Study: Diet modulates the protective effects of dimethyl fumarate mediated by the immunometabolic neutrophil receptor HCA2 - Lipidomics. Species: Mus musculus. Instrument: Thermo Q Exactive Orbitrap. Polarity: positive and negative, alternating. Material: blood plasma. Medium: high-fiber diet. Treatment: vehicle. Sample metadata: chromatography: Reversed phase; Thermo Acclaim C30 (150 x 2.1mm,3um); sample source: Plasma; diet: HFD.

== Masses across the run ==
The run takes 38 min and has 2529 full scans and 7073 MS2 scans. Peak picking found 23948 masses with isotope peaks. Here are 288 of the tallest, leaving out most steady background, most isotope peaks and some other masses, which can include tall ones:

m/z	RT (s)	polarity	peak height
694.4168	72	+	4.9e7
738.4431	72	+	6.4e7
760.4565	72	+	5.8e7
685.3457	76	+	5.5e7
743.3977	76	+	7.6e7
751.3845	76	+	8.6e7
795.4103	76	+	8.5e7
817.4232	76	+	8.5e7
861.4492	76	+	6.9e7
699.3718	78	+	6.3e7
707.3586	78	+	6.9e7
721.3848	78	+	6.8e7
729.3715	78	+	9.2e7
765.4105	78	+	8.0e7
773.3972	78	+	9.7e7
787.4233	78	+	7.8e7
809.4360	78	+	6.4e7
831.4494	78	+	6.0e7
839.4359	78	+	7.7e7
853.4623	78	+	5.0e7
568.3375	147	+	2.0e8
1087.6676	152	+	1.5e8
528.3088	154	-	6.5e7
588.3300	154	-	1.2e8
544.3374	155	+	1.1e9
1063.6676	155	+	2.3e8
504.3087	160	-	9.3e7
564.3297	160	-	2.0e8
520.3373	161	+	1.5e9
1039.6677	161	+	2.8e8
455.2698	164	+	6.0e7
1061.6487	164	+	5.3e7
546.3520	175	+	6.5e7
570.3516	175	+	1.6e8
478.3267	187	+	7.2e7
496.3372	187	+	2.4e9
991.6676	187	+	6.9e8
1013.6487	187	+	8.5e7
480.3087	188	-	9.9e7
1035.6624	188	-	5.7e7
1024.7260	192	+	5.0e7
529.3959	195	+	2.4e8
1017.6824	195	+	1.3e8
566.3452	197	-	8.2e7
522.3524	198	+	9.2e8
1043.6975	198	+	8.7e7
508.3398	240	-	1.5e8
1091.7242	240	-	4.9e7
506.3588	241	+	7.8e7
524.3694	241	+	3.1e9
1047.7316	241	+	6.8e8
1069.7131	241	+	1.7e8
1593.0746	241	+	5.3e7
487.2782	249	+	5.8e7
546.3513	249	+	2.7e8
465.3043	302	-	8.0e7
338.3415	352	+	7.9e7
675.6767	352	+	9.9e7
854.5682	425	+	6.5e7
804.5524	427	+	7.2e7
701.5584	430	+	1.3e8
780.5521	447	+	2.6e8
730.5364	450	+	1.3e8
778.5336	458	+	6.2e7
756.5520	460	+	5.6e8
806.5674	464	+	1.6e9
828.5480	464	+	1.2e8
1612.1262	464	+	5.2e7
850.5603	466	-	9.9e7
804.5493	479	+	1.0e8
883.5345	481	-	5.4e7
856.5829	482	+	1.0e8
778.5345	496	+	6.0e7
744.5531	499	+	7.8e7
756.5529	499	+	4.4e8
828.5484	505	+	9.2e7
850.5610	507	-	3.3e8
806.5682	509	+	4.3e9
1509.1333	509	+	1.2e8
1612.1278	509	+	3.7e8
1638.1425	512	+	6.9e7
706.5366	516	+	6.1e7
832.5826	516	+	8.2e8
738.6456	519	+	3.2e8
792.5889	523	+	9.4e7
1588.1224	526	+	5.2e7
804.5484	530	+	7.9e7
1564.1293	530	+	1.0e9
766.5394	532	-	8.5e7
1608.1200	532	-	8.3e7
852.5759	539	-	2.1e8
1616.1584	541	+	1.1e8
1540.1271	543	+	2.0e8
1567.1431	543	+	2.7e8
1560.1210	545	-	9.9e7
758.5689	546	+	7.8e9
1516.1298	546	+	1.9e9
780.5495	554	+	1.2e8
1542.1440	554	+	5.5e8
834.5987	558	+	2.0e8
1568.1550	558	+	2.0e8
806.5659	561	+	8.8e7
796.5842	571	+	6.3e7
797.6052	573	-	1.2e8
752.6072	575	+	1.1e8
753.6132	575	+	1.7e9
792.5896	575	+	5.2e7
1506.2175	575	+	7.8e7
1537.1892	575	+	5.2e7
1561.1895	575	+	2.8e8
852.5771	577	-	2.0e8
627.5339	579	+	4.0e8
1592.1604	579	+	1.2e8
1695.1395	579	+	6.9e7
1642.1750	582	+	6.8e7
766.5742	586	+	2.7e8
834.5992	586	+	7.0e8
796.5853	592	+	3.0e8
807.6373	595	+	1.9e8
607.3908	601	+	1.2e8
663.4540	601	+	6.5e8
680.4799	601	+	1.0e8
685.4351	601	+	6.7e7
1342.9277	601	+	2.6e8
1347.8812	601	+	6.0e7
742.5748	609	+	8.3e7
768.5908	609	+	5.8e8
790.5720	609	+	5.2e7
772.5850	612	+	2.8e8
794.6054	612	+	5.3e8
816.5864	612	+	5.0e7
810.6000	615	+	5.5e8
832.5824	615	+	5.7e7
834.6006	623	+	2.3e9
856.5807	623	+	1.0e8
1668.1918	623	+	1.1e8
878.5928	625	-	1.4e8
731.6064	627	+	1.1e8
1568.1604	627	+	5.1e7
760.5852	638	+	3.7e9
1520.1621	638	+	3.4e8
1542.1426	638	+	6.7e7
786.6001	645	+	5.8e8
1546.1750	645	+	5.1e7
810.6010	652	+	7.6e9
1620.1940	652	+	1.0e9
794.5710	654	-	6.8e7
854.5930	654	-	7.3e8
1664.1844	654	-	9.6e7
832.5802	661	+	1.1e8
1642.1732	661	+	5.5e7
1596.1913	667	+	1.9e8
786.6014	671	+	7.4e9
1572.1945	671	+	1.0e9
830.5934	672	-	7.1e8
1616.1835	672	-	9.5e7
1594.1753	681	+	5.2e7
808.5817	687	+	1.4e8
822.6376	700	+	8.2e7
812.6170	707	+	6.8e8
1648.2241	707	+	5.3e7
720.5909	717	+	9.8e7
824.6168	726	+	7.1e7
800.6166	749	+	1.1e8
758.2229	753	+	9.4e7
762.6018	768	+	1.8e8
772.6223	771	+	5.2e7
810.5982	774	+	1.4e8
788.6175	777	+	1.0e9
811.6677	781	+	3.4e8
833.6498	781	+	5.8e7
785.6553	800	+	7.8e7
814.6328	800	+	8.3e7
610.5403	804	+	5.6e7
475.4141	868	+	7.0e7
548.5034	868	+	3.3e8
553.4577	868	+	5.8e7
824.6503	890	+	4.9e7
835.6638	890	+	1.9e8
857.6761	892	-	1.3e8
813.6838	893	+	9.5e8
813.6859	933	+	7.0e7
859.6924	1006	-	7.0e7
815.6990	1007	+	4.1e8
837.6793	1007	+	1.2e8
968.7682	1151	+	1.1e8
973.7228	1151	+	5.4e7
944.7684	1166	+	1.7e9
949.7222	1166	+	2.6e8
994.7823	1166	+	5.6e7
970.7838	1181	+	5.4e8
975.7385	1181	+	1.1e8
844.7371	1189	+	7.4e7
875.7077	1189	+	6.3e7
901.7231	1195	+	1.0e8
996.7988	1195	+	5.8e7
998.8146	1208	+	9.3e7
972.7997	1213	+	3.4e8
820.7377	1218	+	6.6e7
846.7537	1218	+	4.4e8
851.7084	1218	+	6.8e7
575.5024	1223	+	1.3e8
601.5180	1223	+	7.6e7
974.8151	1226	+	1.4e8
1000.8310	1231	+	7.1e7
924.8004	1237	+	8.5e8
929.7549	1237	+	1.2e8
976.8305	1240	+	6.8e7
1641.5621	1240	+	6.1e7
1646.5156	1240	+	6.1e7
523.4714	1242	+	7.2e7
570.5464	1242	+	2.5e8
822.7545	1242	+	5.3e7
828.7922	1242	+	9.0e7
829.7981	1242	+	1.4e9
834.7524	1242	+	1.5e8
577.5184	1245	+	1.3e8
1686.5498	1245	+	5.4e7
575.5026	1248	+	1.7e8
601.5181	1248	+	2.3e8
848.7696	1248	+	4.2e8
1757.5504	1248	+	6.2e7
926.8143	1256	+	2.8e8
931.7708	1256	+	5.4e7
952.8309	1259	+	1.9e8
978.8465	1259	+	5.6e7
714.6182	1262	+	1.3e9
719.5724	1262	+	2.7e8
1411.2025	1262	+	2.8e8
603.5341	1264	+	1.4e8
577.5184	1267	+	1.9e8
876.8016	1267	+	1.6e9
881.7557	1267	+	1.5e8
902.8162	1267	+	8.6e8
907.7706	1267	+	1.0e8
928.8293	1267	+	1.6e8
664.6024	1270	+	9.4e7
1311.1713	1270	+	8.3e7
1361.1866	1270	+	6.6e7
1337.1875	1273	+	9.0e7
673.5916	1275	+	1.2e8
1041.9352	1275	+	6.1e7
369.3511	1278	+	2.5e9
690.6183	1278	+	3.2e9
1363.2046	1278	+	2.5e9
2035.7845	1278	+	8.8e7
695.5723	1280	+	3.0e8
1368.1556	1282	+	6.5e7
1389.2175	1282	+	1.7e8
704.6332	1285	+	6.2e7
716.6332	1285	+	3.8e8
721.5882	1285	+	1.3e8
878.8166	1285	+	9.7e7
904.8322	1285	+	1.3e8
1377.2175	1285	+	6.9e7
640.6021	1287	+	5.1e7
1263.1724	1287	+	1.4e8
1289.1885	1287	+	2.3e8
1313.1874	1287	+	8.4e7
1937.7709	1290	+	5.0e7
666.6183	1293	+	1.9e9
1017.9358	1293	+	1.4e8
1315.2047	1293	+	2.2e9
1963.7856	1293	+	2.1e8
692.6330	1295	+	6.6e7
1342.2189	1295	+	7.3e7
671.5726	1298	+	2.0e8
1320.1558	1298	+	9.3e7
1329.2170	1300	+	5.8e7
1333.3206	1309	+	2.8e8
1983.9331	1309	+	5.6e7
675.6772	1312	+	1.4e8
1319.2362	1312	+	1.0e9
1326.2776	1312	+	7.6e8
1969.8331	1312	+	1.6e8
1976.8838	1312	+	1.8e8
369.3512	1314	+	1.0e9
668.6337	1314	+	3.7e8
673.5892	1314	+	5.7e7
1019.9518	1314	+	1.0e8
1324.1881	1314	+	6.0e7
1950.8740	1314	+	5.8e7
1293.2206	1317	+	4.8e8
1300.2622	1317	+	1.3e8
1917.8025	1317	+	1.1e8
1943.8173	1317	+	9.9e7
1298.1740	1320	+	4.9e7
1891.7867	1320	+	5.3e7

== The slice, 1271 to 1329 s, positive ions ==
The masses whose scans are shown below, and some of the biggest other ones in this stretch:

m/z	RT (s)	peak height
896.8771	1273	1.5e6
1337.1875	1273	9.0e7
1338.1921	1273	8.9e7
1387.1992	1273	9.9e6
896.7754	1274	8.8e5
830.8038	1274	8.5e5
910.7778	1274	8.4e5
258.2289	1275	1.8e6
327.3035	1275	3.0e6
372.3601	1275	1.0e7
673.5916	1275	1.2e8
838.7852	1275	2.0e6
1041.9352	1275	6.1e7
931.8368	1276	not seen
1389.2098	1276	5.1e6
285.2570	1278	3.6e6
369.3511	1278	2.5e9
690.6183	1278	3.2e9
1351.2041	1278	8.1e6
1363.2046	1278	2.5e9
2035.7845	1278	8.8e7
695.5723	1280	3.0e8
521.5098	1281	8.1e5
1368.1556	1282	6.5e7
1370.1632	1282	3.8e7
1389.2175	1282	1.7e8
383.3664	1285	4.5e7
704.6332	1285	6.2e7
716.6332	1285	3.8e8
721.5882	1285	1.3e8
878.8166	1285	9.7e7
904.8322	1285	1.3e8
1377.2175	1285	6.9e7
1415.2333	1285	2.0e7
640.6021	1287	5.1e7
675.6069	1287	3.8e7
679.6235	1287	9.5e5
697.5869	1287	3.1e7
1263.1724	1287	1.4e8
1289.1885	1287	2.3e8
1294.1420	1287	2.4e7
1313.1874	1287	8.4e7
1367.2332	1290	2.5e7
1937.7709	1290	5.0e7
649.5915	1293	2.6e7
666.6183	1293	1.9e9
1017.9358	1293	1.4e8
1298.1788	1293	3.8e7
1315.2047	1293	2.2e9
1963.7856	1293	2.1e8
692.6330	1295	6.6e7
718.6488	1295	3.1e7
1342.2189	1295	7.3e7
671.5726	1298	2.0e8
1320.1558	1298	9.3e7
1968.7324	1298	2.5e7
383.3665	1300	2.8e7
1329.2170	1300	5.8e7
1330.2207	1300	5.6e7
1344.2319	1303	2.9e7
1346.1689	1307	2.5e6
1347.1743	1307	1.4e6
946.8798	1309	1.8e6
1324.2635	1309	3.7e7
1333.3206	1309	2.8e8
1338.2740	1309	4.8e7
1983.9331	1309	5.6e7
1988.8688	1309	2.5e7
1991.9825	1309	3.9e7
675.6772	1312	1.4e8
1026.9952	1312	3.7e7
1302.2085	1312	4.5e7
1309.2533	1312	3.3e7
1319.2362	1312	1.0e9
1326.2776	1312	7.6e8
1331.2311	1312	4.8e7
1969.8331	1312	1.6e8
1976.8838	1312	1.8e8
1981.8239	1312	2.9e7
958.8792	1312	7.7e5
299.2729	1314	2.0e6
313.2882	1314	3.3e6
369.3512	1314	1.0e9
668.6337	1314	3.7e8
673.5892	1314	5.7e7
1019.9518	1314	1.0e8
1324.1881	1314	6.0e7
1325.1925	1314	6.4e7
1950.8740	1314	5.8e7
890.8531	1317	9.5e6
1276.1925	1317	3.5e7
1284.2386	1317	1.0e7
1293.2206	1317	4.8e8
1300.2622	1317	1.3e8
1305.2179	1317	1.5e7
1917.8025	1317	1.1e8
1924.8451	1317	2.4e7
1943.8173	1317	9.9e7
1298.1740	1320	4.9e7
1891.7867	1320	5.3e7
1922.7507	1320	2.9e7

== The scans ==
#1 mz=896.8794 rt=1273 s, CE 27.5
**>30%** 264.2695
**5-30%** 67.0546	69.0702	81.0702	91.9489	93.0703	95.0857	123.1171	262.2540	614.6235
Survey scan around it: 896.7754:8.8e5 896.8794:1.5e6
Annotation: Fragments with one fitting formula: 123.1171 C9H15+, 95.0857 C7H11+, 93.0703 C7H9+, 81.0702 C6H9+, 69.0702 C5H9+, 67.0546 C5H7+. No confident formula. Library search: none.

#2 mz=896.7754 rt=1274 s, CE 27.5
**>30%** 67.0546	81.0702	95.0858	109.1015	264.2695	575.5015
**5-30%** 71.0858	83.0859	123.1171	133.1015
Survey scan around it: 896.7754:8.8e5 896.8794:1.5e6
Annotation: Fragments with one fitting formula: 133.1015 C10H13+, 123.1171 C9H15+, 109.1015 C8H13+, 95.0858 C7H11+, 83.0859 C6H11+, 81.0702 C6H9+, 71.0858 C5H11+, 67.0546 C5H7+. No confident formula. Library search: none. The spectrum may be mixed.

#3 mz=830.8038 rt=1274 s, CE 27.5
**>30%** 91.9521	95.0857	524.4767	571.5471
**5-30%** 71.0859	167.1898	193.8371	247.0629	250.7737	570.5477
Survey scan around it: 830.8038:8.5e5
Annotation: Fragments with one fitting formula: 95.0857 C7H11+, 71.0859 C5H11+. No confident formula. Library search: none.

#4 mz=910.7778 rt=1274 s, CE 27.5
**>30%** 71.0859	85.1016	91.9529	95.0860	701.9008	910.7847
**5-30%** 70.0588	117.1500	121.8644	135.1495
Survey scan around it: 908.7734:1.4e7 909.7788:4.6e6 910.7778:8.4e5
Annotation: Ion formula probably C56H105NNaO6+. Another ion of the same compound would help confirm this. Much of the strong signal is not assigned to this ion.

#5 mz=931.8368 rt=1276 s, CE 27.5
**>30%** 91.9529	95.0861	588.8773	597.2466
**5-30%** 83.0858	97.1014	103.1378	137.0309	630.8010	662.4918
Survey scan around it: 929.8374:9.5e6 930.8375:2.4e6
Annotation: Ion formula probably C58H111N2O6+. Another ion of the same compound would help confirm this. Much of the strong signal is not assigned to this ion.

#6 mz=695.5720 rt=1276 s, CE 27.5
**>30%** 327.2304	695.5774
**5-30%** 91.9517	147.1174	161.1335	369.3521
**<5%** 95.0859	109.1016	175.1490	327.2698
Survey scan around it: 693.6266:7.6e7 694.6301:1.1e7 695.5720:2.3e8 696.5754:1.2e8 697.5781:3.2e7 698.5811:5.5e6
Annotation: A weak lead: CE 20:4, C47H76O2, [M+Na]+.
Peak assignments:
- m/z 147.1174 C11H15+
- m/z 161.1335 C12H17+
- m/z 695.5774 C47H76NaO2+ (precursor)

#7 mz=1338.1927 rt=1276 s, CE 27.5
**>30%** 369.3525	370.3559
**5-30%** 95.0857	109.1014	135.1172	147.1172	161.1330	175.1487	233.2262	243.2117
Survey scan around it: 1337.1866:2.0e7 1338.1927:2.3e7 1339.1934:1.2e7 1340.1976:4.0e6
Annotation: Fragments with one fitting formula: 161.1330 C12H17+, 147.1172 C11H15+, 135.1172 C10H15+, 109.1014 C8H13+, 95.0857 C7H11+. No confident formula. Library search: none.

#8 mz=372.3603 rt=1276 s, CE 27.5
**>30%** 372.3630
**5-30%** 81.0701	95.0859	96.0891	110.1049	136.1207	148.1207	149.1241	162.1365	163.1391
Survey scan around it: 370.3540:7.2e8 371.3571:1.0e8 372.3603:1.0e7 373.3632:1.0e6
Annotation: Fragments with one fitting formula: 95.0859 C7H11+, 81.0701 C6H9+. No confident formula. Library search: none.

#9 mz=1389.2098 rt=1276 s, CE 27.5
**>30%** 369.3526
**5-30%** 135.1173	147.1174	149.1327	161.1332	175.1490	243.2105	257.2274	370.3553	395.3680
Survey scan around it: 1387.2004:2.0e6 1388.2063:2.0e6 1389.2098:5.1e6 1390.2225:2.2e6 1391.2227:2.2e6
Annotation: Fragments with one fitting formula: 161.1332 C12H17+, 147.1174 C11H15+, 135.1173 C10H15+. No confident formula. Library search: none.

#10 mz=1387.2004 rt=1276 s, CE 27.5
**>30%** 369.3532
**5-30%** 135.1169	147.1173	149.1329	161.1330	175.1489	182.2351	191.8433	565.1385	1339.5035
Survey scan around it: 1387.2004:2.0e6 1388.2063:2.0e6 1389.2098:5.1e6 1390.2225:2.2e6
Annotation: Fragments with one fitting formula: 161.1330 C12H17+, 149.1329 C11H17+, 147.1173 C11H15+. No confident formula. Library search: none.

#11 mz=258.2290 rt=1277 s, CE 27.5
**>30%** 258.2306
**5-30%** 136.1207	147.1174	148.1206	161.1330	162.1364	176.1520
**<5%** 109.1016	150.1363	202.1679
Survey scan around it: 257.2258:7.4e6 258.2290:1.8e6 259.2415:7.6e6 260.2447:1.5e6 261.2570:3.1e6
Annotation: The ion is C19H29+. What was isolated is the M+1 isotope of that ion.

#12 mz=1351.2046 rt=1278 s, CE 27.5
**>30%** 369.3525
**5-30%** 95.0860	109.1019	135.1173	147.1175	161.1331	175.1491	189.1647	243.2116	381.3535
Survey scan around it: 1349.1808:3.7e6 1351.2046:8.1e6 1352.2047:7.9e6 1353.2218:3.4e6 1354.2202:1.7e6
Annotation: Fragments with one fitting formula: 161.1331 C12H17+, 147.1175 C11H15+, 135.1173 C10H15+, 109.1019 C8H13+, 95.0860 C7H11+. No confident formula. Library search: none.

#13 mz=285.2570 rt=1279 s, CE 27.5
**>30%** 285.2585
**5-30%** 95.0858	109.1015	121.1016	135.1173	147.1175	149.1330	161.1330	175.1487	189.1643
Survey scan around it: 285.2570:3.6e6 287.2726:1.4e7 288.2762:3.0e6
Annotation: [M+H-2H2O]+ of C21H36O2; best candidate, uncertain: pregnanediol, CC(O)C1CCC2C3CCC4CC(O)CCC4(C)C3CCC12C.
Chance of each structure for C21H36O2 [M+H-2H2O]+:
- pregnanediol, CC(O)C1CCC2C3CCC4CC(O)CCC4(C)C3CCC12C: 0.52
- something else: 0.48
Peak assignments:
- m/z 95.0858 C7H11+
- m/z 109.1015 C8H13+
- m/z 121.1016 C9H13+
- m/z 135.1173 C10H15+
- m/z 147.1175 C11H15+
- m/z 149.1330 C11H17+
- m/z 161.1330 C12H17+
- m/z 175.1487 C13H19+
- m/z 189.1643 C14H21+ (loss of C7H12)
- m/z 285.2585 C21H33+ (precursor)

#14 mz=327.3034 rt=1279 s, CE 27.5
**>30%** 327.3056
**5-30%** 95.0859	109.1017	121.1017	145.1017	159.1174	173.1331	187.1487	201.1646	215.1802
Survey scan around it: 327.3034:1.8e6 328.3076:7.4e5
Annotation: Ion formula probably C24H39+.
Peak assignments:
- m/z 95.0859 C7H11+
- m/z 109.1017 C8H13+
- m/z 121.1017 C9H13+
- m/z 145.1017 C11H13+
- m/z 159.1174 C12H15+
- m/z 173.1331 C13H17+
- m/z 187.1487 C14H19+
- m/z 201.1646 C15H21+
- m/z 215.1802 C16H23+
- m/z 327.3056 C24H39+ (precursor)

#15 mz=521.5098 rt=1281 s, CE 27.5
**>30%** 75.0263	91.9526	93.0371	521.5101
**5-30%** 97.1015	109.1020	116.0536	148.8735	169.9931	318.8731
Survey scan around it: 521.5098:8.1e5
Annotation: Fragments with one fitting formula: 109.1020 C8H13+, 97.1015 C7H13+. No confident formula. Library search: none.

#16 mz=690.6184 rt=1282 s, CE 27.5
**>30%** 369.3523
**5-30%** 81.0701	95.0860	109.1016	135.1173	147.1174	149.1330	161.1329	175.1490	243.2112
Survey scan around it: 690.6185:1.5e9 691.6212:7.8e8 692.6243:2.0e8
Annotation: Elutes with scan 6, and together they fit one molecule, C47H76O2, as [M+Na]+ there and [M+NH4]+ here. CE 20:4, C47H76O2, [M+NH4]+; cholesteryl ester by its class-specific fragments.
Peak assignments:
- m/z 81.0701 C6H9+
- m/z 95.0860 C7H11+
- m/z 109.1016 C8H13+
- m/z 135.1173 C10H15+
- m/z 147.1174 C11H15+
- m/z 149.1330 C11H17+
- m/z 161.1329 C12H17+
- m/z 175.1490 C13H19+
- m/z 243.2112 C18H27+
- m/z 369.3523 C27H45+

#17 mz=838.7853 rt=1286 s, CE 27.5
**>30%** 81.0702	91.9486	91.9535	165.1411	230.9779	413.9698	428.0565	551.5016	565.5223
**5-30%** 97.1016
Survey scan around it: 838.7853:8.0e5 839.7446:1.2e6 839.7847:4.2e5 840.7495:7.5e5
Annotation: The ion is C52H104NO6+.

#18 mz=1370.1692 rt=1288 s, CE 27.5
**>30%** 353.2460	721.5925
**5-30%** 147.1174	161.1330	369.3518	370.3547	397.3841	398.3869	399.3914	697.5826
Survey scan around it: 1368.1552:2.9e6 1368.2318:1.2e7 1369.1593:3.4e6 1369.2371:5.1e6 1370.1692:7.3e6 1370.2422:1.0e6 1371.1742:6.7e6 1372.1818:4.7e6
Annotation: Fragments with one fitting formula: 161.1330 C12H17+, 147.1174 C11H15+. No confident formula. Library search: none.

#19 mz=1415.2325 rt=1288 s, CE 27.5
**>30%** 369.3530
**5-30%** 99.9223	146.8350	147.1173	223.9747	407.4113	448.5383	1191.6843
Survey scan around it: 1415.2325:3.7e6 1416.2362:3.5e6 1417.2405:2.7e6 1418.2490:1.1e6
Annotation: A weak lead: CE 22:5, C49H78O2, [2M+NH4]+. Another ion of the same compound would help confirm this.
Peak assignments:
- m/z 147.1173 C11H15+
- m/z 369.3530 C27H45+

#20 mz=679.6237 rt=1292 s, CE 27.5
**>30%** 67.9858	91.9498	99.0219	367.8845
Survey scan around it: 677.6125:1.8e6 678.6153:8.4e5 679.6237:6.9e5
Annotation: Reads as inorganic or metal-containing ion.

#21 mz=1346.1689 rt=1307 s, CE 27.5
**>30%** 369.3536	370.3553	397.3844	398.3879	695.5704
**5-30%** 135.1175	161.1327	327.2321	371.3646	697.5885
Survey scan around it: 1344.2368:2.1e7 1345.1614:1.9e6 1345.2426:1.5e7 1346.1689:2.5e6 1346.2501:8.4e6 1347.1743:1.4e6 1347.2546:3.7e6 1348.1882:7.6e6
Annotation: Probably CE 20:4, C47H76O2, as [2M+H]+. Another ion of the same compound would help confirm this. The spectrum may be mixed.
Peak assignments:
- m/z 135.1175 C10H15+
- m/z 161.1327 C12H17+
- m/z 327.2321 C22H31O2+
- m/z 369.3536 C27H45+
- m/z 397.3844 C29H49+

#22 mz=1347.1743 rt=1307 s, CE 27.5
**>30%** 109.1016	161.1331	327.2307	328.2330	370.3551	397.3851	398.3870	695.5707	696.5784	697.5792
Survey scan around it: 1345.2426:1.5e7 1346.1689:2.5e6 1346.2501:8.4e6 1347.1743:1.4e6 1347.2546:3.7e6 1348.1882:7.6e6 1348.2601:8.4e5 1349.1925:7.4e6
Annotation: Fragments with one fitting formula: 161.1331 C12H17+, 109.1016 C8H13+. No confident formula. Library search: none. The spectrum may be mixed.

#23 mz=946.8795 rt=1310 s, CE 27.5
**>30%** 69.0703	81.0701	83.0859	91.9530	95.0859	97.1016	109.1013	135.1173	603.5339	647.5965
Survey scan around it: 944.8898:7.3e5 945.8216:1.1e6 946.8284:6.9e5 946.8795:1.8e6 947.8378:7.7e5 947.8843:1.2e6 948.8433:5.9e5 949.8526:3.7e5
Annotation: The ion is C60H116NO6+.
Peak assignments:
- m/z 69.0703 C5H9+
- m/z 81.0701 C6H9+
- m/z 83.0859 C6H11+
- m/z 95.0859 C7H11+
- m/z 97.1016 C7H13+
- m/z 109.1013 C8H13+
- m/z 135.1173 C10H15+
- m/z 603.5339 C39H71O4+
- m/z 647.5965 C42H79O4+

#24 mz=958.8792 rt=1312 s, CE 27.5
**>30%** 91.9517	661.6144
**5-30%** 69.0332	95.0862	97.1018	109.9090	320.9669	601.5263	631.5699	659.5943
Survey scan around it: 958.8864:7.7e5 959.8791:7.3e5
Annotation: Lipid: TG 58:3 (C61H112O6, [M+NH4]+). Sum composition; the individual chains are not resolved.
Peak assignments:
- m/z 69.0332 C4H5O+
- m/z 95.0862 C7H11+
- m/z 97.1018 C7H13+
- m/z 601.5263 C39H69O4+
- m/z 631.5699 C41H75O4+
- m/z 659.5943 C43H79O4+
- m/z 661.6144 C43H81O4+

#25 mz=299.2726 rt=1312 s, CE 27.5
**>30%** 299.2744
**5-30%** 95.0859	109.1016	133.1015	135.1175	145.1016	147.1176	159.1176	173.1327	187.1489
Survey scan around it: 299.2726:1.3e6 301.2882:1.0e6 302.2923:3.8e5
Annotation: The ion is C22H35+.
Peak assignments:
- m/z 95.0859 C7H11+
- m/z 109.1016 C8H13+
- m/z 133.1015 C10H13+
- m/z 135.1175 C10H15+
- m/z 145.1016 C11H13+
- m/z 147.1176 C11H15+
- m/z 159.1176 C12H15+
- m/z 173.1327 C13H17+
- m/z 187.1489 C14H19+
- m/z 299.2744 C22H35+ (precursor)

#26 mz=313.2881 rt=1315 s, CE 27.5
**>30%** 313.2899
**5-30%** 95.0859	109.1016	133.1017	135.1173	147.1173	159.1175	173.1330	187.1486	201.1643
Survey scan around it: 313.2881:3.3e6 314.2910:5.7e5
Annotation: The ion is C23H37+.
Peak assignments:
- m/z 95.0859 C7H11+
- m/z 109.1016 C8H13+
- m/z 133.1017 C10H13+
- m/z 135.1173 C10H15+
- m/z 147.1173 C11H15+
- m/z 159.1175 C12H15+
- m/z 173.1330 C13H17+
- m/z 187.1486 C14H19+
- m/z 201.1643 C15H21+
- m/z 313.2899 C23H37+ (precursor)

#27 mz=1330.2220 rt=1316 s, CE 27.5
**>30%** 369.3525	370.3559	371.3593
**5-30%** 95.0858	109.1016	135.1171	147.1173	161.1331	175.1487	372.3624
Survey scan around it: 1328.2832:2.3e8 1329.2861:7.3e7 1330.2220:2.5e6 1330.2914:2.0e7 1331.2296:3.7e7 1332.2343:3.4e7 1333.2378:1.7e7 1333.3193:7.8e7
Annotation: Fragments with one fitting formula: 161.1331 C12H17+, 147.1173 C11H15+, 135.1171 C10H15+, 109.1016 C8H13+, 95.0858 C7H11+. No confident formula. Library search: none. The spectrum may be mixed.

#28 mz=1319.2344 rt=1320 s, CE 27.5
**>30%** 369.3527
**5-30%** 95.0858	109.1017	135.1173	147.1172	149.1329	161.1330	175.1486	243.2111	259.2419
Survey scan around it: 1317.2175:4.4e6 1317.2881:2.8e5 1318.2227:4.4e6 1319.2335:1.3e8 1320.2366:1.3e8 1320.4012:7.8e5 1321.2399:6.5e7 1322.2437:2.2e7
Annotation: Probably CE 18:1, C45H78O2, as [2M+NH4]+. Another ion of the same compound would help confirm this.
Peak assignments:
- m/z 95.0858 C7H11+
- m/z 109.1017 C8H13+
- m/z 135.1173 C10H15+
- m/z 147.1172 C11H15+
- m/z 149.1329 C11H17+
- m/z 161.1330 C12H17+
- m/z 175.1486 C13H19+
- m/z 243.2111 C18H27+
- m/z 259.2419 C19H31+
- m/z 369.3527 C27H45+

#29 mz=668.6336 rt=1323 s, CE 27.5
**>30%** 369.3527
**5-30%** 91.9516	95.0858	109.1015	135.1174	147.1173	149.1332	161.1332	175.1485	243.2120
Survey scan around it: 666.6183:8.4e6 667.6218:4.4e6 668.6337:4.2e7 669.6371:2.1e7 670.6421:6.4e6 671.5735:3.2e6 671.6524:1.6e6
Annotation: Appears at about the same time as scan 28, and together they fit one molecule, C45H78O2, as [2M+NH4]+ there and [M+NH4]+ here. [M+NH4]+ of CE 18:1, C45H78O2 (rule-based lipid annotation).
Peak assignments:
- m/z 95.0858 C7H11+
- m/z 109.1015 C8H13+
- m/z 135.1174 C10H15+
- m/z 147.1173 C11H15+
- m/z 149.1332 C11H17+
- m/z 161.1332 C12H17+
- m/z 175.1485 C13H19+
- m/z 243.2120 C18H27+
- m/z 369.3527 C27H45+

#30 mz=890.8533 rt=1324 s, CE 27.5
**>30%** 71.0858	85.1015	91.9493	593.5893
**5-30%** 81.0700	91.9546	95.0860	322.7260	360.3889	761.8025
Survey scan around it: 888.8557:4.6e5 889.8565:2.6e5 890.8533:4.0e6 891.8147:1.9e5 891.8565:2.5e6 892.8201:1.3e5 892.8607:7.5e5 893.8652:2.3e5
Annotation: Ion C57H112NO5+, likely [M+NH4]+ of C57H108O5; structure open.
Peak assignments:
- m/z 71.0858 C5H11+
- m/z 81.0700 C6H9+
- m/z 85.1015 C6H13+
- m/z 95.0860 C7H11+
- m/z 593.5893 C39H77O3+

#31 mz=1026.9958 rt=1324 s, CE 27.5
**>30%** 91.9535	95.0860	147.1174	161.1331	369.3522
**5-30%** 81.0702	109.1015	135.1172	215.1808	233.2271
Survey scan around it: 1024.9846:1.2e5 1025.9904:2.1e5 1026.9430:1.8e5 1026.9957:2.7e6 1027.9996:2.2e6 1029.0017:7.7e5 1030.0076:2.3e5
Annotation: Fragments with one fitting formula: 161.1331 C12H17+, 147.1174 C11H15+, 135.1172 C10H15+, 109.1015 C8H13+, 95.0860 C7H11+, 81.0702 C6H9+. No confident formula. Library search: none.

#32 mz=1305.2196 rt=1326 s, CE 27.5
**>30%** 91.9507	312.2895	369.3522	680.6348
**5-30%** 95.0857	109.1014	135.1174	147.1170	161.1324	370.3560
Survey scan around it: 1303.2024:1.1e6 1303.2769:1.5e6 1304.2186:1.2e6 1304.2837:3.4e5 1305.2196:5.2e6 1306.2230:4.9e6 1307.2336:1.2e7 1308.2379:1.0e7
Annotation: Fragments with one fitting formula: 135.1174 C10H15+, 109.1014 C8H13+, 95.0857 C7H11+. No confident formula. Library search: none.

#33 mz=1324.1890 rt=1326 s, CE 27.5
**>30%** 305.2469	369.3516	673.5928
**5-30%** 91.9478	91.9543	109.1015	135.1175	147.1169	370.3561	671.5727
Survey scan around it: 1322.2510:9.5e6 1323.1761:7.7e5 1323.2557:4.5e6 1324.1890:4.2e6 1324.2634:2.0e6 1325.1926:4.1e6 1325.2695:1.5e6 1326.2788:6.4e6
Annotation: Appears at about the same time as scan 28, and together they fit one molecule, C45H78O2, as [2M+NH4]+ there and [2M+Na]+ here. The ion is then C90H156NaO4+.
Peak assignments:
- m/z 109.1015 C8H13+
- m/z 135.1175 C10H15+
- m/z 147.1169 C11H15+

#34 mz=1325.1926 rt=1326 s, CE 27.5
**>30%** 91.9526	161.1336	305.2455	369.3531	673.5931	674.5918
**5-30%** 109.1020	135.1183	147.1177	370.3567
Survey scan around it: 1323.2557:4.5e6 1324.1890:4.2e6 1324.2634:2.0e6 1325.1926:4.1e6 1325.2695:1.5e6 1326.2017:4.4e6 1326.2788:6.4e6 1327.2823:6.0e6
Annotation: Ion formula probably C90H156NaO4+. What was isolated is the M+1 isotope of that ion.

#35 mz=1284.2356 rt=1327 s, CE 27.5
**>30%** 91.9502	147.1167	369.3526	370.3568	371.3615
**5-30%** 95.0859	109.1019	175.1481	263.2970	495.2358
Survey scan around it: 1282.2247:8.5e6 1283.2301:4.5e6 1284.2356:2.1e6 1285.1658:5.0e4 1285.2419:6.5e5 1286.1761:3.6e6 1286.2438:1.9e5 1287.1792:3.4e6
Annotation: Fragments with one fitting formula: 109.1019 C8H13+, 95.0859 C7H11+. No confident formula. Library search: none.

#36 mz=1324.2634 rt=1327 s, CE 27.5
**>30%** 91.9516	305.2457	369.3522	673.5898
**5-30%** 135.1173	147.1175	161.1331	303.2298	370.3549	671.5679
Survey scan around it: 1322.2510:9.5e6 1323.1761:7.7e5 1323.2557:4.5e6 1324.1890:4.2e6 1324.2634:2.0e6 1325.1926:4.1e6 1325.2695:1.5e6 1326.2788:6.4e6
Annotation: Fragments with one fitting formula: 161.1331 C12H17+, 147.1175 C11H15+, 135.1173 C10H15+. No confident formula. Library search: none. The spectrum may be mixed.

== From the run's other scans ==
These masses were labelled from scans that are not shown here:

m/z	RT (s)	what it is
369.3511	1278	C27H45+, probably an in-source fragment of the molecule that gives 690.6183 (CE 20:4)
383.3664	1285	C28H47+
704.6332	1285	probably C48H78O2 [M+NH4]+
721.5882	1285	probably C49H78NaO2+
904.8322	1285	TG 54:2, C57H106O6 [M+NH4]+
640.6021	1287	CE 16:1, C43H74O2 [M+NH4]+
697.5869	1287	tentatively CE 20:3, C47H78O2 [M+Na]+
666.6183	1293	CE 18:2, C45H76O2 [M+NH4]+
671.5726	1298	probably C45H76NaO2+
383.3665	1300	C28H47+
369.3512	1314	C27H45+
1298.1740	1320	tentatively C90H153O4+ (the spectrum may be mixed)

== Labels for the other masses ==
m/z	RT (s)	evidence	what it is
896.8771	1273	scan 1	unlabelled
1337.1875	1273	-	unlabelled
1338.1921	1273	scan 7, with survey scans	probably an isotope peak of 1337.1875
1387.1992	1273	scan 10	unlabelled
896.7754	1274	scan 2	unlabelled
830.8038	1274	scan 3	unlabelled
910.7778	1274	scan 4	tentatively C56H105NNaO6+ (the spectrum may be mixed)
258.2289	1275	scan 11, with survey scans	probably an isotope peak of 257.2259
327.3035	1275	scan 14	tentatively C24H39+
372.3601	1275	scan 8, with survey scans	probably an isotope peak of 369.3511
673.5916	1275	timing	probably [M+H]+ of the molecule that gives 690.6183 (CE 20:4)
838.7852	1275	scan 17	probably C52H104NO6+
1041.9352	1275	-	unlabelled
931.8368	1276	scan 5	tentatively C58H111N2O6+ (the spectrum may be mixed) (not in the survey scan, so doubtful)
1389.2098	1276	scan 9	unlabelled
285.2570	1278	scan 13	tentatively pregnanediol, C21H36O2 [M+H-2H2O]+
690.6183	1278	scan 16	CE 20:4, C47H76O2 [M+NH4]+
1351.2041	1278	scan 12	unlabelled
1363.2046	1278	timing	probably [2M+NH4]+ of the molecule that gives 690.6183 (CE 20:4)
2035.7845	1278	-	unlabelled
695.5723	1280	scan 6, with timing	probably [M+Na]+ of the molecule that gives 690.6183 (CE 20:4)
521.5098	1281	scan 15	unlabelled
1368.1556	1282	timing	probably [2M+Na]+ of the molecule that gives 690.6183 (CE 20:4)
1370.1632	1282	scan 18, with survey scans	probably an isotope peak of 1368.1556
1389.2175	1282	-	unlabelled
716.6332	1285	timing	probably [M+NH4]+ of the molecule that gives 1415.2333 (tentatively CE 22:5)
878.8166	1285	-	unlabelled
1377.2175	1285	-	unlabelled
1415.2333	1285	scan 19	tentatively CE 22:5, C49H78O2 [2M+NH4]+
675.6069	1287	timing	probably [M+H]+ of the molecule that gives 697.5869 (tentatively CE 20:3)
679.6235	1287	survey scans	probably an isotope peak of 678.6189
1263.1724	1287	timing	probably [2M+NH4]+ of the molecule that gives 640.6021 (CE 16:1)
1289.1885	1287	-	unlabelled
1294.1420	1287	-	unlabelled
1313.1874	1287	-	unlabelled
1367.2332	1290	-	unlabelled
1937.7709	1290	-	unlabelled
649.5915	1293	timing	probably [M+H]+ of the molecule that gives 666.6183 (CE 18:2)
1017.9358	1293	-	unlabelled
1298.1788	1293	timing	probably [2M+H]+ of the molecule that gives 666.6183 (CE 18:2)
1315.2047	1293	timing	probably [2M+NH4]+ of the molecule that gives 666.6183 (CE 18:2)
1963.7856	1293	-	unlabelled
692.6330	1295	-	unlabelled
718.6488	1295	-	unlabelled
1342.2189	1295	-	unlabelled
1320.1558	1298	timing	probably [2M+Na]+ of the molecule that gives 671.5726 (C45H76O2)
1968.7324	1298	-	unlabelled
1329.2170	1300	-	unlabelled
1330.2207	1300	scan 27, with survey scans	probably an isotope peak of 1329.2170
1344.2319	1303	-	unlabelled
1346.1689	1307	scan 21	likely CE 20:4, C47H76O2 [2M+H]+ (the spectrum may be mixed)
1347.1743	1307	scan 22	unlabelled
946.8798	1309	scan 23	C60H116NO6+
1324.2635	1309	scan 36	unlabelled
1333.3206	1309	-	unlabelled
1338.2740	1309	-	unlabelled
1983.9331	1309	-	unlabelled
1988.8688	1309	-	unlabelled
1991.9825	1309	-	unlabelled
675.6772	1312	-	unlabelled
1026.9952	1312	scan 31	unlabelled
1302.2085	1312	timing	probably [2M+H]+ of the molecule that gives 668.6337 (CE 18:1)
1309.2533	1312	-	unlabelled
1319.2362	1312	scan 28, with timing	probably [2M+NH4]+ of the molecule that gives 668.6337 (CE 18:1)
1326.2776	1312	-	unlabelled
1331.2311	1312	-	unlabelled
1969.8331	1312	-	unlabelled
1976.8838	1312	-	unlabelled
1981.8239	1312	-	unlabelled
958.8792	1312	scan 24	TG 58:3, C61H112O6 [M+NH4]+
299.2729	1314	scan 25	C22H35+
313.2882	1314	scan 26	C23H37+
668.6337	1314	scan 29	CE 18:1, C45H78O2 [M+NH4]+
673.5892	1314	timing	probably [M+Na]+ of the molecule that gives 668.6337 (CE 18:1)
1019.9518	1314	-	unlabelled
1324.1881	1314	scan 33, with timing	probably [2M+Na]+ of the molecule that gives 668.6337 (CE 18:1)
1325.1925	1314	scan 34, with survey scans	probably an isotope peak of 1324.1881
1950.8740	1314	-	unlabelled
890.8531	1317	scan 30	probably C57H108O5 [M+NH4]+
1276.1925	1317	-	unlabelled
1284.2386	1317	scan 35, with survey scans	probably an isotope peak of 1283.2333
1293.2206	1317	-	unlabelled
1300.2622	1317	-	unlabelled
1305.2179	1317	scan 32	unlabelled
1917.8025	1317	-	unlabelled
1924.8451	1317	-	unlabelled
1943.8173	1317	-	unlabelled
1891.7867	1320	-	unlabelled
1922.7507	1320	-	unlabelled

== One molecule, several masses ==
- At 1278 s, 6 masses probably come from one molecule, CE 20:4 (C47H76O2): 690.6183 [M+NH4]+, 673.5916 [M+H]+, 695.5723 [M+Na]+, 1368.1556 [2M+Na]+, 1363.2046 [2M+NH4]+ and 369.3511 fragment.
- At 1285 s, 2 masses probably come from one molecule, tentatively CE 22:5 (C49H78O2): 1415.2333 [2M+NH4]+ and 716.6332 [M+NH4]+.
- At 1287 s, 2 masses probably come from one molecule, CE 16:1 (C43H74O2): 640.6021 [M+NH4]+ and 1263.1724 [2M+NH4]+.
- At 1287 s, 2 masses probably come from one molecule, tentatively CE 20:3 (C47H78O2): 697.5869 [M+Na]+ and 675.6069 [M+H]+.
- At 1293 s, 4 masses probably come from one molecule, CE 18:2 (C45H76O2): 666.6183 [M+NH4]+, 649.5915 [M+H]+, 1298.1788 [2M+H]+ and 1315.2047 [2M+NH4]+.
- At 1298 s, 2 masses probably come from one molecule, C45H76O2: 671.5726 [M+Na]+ and 1320.1558 [2M+Na]+.
- At 1314 s, 5 masses probably come from one molecule, CE 18:1 (C45H78O2): 668.6337 [M+NH4]+, 673.5892 [M+Na]+, 1302.2085 [2M+H]+, 1324.1881 [2M+Na]+ and 1319.2362 [2M+NH4]+.